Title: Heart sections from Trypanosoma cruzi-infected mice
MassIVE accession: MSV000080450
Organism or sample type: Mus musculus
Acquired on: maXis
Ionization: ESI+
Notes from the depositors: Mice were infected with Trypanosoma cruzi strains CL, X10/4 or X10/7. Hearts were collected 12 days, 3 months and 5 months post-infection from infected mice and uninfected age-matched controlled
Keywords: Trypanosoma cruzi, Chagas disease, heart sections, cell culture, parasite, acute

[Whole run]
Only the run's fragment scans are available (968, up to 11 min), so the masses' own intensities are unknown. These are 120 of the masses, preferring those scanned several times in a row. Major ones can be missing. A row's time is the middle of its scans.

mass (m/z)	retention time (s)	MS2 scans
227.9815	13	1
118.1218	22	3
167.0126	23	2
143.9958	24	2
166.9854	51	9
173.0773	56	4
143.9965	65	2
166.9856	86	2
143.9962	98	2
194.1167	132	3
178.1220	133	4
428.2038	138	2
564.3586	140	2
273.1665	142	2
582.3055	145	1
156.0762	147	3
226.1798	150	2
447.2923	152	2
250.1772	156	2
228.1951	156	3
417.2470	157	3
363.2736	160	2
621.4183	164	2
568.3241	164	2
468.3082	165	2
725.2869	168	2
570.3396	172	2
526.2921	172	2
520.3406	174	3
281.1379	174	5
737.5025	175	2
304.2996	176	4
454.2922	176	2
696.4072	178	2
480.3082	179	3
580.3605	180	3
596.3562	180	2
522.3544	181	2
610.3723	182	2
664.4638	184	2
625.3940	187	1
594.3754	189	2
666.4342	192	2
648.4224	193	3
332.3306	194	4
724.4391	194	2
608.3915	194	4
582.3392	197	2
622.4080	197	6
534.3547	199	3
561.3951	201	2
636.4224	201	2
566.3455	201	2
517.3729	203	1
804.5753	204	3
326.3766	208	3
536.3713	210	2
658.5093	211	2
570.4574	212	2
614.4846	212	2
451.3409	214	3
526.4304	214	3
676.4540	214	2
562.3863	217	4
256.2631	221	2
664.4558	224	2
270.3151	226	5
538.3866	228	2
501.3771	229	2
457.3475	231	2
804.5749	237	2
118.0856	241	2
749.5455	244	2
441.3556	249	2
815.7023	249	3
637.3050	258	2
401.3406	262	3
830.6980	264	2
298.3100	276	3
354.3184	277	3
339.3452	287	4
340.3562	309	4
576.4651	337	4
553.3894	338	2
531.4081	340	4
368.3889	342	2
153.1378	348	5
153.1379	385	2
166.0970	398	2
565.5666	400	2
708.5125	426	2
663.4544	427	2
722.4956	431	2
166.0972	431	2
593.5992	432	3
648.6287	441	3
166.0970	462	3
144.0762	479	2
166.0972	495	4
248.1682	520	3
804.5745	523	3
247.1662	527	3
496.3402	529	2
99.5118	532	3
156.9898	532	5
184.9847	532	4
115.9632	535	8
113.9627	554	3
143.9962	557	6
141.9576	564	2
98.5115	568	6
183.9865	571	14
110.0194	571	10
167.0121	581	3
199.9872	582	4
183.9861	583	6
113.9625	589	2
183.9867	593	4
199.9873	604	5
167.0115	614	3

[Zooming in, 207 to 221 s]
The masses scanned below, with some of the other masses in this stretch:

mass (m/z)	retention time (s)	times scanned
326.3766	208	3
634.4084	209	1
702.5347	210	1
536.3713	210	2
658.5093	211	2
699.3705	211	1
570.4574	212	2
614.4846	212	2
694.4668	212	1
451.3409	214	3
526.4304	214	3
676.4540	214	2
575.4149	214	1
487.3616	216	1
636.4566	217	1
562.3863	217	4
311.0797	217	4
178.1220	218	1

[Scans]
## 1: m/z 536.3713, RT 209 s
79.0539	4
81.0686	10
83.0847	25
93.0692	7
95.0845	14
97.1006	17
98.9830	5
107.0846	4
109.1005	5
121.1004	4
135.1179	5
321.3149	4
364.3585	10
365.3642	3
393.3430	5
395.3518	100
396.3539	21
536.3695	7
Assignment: Lipid: LPE 22:1 (C27H54NO7P, [M+H]+).

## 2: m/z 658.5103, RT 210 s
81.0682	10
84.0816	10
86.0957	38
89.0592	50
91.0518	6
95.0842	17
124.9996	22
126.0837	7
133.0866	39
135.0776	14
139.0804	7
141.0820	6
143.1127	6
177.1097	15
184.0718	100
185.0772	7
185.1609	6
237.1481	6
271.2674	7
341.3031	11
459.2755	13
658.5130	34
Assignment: Fragments with one fitting formula: 89.0592 C4H9O2+, 86.0957 C5H12N+, 84.0816 C5H10N+. Formula: undetermined. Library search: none.

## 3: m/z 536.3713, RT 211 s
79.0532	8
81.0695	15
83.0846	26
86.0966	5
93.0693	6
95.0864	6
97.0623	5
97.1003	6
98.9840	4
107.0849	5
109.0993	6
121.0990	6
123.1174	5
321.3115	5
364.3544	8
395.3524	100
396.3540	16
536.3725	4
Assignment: Fragments: 395.3524 C25H47O3+, 364.3544 C24H46NO+, 93.0693 C7H9+, 83.0846 C6H11+, 81.0695 C6H9+, 79.0532 C6H7+. lysophosphatidylethanolamine; LPE 22:1; C27H54NO7P; [M+H]+. Double-bond position and branching are not determined.

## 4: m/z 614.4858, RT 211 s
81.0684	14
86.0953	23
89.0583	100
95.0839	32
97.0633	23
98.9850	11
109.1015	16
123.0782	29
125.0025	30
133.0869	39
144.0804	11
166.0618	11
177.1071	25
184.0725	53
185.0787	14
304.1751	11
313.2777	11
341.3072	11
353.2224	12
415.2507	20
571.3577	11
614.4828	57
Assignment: Fragments with one fitting formula: 144.0804 C10H10N+, 109.1015 C8H13+, 89.0583 C4H9O2+, 86.0953 C5H12N+. Formula: undetermined. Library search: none.

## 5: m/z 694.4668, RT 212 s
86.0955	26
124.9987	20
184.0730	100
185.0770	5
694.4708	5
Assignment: Fragment formulas: 124.9987 C2H6O4P+, 86.0955 C5H12N+. Lipid PC 27:1;O2 (C35H69NO10P, [M]+); chains and positions are not fixed. (p = 0.93)

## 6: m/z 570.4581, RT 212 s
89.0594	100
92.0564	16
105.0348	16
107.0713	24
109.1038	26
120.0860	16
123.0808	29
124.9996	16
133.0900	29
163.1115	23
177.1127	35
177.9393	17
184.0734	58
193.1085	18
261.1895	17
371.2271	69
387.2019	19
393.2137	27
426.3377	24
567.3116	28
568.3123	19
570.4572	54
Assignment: Fragments with one fitting formula: 89.0594 C4H9O2+. Formula: undetermined. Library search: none.

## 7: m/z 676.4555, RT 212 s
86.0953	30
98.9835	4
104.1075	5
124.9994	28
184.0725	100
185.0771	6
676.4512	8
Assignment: Fragment formulas: 184.0725 C5H15NO4P+, 86.0953 C5H12N+. Best ion formula, uncertain: C35H67NO9P+.

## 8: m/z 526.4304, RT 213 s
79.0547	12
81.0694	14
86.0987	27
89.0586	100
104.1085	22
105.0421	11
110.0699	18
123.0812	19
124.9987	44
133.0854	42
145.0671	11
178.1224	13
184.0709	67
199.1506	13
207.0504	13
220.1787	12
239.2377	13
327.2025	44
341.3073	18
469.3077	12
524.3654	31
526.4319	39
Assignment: Fragments with one fitting formula: 123.0812 C8H11O+, 89.0586 C4H9O2+, 79.0547 C6H7+. Formula: undetermined. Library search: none.

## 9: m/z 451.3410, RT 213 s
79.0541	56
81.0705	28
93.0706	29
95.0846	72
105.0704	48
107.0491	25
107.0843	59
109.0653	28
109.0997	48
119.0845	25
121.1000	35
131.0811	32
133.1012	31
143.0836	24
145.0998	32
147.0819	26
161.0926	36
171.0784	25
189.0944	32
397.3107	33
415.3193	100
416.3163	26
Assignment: Neutral losses: 2 H2O to 415.3193. Assigned product ions: 415.3193 C27H43O3+, 109.0997 C8H13+, 107.0843 C8H11+, 105.0704 C8H9+, 95.0846 C7H11+, 79.0541 C6H7+. Best ion formula, uncertain: C27H47O5+. (p = 0.70)

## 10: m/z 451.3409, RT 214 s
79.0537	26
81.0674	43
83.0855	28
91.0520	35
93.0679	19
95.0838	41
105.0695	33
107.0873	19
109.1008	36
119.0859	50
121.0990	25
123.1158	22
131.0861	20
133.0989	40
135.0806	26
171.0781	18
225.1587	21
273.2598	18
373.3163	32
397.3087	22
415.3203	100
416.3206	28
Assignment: Neutral losses: 2 H2O to 415.3203, 3 H2O to 397.3087. Fragment formulas: 415.3203 C27H43O3+, 119.0859 C9H11+. Best ion formula, uncertain: C27H47O5+. (p = 0.83)

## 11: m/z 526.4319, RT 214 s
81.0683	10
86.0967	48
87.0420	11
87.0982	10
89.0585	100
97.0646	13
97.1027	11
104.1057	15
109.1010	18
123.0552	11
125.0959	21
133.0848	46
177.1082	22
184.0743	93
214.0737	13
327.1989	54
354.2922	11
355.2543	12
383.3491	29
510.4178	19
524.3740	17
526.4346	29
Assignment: Fragments with one fitting formula: 109.1010 C8H13+, 104.1057 C5H14NO+, 89.0585 C4H9O2+, 87.0420 C4H7O2+, 86.0967 C5H12N+. Formula: undetermined. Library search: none.

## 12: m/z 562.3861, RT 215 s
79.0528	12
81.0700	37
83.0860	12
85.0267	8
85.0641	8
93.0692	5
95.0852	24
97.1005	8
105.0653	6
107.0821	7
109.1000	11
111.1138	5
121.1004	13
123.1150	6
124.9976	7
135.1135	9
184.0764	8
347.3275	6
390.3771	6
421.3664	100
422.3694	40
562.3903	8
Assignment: Ion formula C29H57NO7P+; adduct and structure open. (p = 1.00)

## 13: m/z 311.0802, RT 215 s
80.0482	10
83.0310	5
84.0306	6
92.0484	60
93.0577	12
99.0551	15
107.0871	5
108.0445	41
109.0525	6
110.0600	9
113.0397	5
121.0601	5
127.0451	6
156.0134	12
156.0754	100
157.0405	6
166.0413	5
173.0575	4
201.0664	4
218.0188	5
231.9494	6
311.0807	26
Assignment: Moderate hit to Sulfadimethoxine, COc1cc(NS(=O)(=O)c2ccc(N)cc2)nc(OC)n1; C12H14N4O4S as [M+H]+. The formula is firmer than the structure. Ambiguous: Sulfadoxine (COc1ncnc(NS(=O)(=O)c2ccc(N)cc2)c1OC) fits too.

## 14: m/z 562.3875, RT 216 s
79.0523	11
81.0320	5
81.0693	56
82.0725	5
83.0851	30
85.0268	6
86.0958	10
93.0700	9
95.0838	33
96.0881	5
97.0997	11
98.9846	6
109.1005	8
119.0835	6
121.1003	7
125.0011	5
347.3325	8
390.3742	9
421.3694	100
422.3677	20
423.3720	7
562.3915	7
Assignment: Peaks explained: 421.3694 C27H49O3+, 97.0997 C7H13+, 95.0838 C7H11+, 83.0851 C6H11+, 81.0693 C6H9+, 79.0523 C6H7+. Ion formula C29H57NO7P+; adduct and structure open. (p = 1.00) Class: Glycerophospholipids.

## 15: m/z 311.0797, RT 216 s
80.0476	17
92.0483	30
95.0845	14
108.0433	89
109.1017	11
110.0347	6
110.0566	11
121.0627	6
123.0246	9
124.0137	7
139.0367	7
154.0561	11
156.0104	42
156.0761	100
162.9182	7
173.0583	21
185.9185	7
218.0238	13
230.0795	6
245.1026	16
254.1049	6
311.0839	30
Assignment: Fragments: 156.0761 C6H10N3O2+, 156.0104 C6H6NO2S+, 108.0433 C6H6NO+, 92.0483 C6H6N+. [M+H]+ of C12H14N4O4S. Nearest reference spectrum Sulfadimethoxine, COc1cc(NS(=O)(=O)c2ccc(N)cc2)nc(OC)n1; the fit is partial, so an isomer is as likely. The isomer Sulfadoxine (COc1ncnc(NS(=O)(=O)c2ccc(N)cc2)c1OC) fits about as well.

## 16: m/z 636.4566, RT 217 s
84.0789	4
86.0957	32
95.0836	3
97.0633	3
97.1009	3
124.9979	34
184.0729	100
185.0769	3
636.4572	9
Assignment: Fragments: 124.9979 C2H6O4P+, 86.0957 C5H12N+. phosphatidylcholine; PC 25:0; C33H66NO8P; [M+H]+.

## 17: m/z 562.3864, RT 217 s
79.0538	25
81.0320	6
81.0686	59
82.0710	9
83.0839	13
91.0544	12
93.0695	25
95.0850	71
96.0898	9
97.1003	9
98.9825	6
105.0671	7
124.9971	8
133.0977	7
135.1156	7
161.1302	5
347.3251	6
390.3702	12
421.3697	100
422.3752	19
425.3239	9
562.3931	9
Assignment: Fragments: 421.3697 C27H49O3+, 95.0850 C7H11+. LPE 24:2, C29H56NO7P, [M+H]+; lysophosphatidylethanolamine by its class-specific fragments.

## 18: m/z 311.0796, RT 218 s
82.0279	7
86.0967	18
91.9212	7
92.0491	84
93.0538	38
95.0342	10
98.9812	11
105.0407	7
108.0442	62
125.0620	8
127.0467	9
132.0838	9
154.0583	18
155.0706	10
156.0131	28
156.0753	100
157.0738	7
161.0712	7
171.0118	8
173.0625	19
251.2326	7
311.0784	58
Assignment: Fragments: 156.0753 C6H10N3O2+, 108.0442 C6H6NO+, 92.0491 C6H6N+. Tentative: Sulfadimethoxine (C12H14N4O4S, [M+H]+), COc1cc(NS(=O)(=O)c2ccc(N)cc2)nc(OC)n1, or a close isomer.

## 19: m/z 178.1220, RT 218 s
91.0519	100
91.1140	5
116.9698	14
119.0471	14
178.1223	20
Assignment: Neutral losses: C3H9N to 119.0471. Best ion formula, uncertain: C11H16NO+. Some main peaks are unassigned, so the spectrum may be mixed.

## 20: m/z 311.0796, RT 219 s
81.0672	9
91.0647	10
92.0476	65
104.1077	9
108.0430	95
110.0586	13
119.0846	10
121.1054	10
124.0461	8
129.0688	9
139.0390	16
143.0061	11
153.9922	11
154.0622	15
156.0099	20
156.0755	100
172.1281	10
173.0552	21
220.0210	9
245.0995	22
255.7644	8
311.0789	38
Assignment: Assigned product ions: 156.0755 C6H10N3O2+, 108.0430 C6H6NO+, 92.0476 C6H6N+. C12H14N4O4S, [M+H]+: Sulfadimethoxine or an isomer (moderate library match). COc1cc(NS(=O)(=O)c2ccc(N)cc2)nc(OC)n1 The isomer Sulfadoxine (COc1ncnc(NS(=O)(=O)c2ccc(N)cc2)c1OC) fits about as well.

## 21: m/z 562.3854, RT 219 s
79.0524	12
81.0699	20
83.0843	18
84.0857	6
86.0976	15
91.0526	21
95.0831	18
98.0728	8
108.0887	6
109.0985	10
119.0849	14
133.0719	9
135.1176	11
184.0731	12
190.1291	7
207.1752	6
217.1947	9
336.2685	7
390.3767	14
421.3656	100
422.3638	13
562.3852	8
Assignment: Fragment formulas: 421.3656 C27H49O3+, 91.0526 C7H7+. Ion formula C29H57NO7P+; adduct and structure open. (p = 1.00)

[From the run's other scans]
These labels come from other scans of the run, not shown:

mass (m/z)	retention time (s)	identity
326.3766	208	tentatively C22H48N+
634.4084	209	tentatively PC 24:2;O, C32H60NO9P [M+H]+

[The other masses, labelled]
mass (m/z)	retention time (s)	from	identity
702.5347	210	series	likely a PEG-type polymer or detergent, in a series 44.026 Da apart in neutral mass
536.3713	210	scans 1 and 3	LPE 22:1, C27H54NO7P [M+H]+
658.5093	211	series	likely a PEG-type polymer or detergent, in a series 44.026 Da apart in neutral mass
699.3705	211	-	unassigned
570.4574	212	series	likely a PEG-type polymer or detergent, in a series 44.026 Da apart in neutral mass
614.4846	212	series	likely a PEG-type polymer or detergent, in a series 44.026 Da apart in neutral mass
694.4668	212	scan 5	PC 27:1;O2, C35H69NO10P [M]+
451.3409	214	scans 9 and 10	tentatively C27H47O5+
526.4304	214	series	likely a PEG-type polymer or detergent, in a series 44.026 Da apart in neutral mass
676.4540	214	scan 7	tentatively C35H67NO9P+
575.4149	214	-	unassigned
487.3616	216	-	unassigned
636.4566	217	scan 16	PC 25:0, C33H66NO8P [M+H]+
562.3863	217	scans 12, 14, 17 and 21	LPE 24:2, C29H56NO7P [M+H]+
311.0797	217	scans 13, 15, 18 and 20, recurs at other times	tentatively Sulfadimethoxine or an isomer, C12H14N4O4S [M+H]+, often an added standard (perhaps background, or a peak's tail)
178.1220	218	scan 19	tentatively C11H16NO+ (the spectrum may be mixed)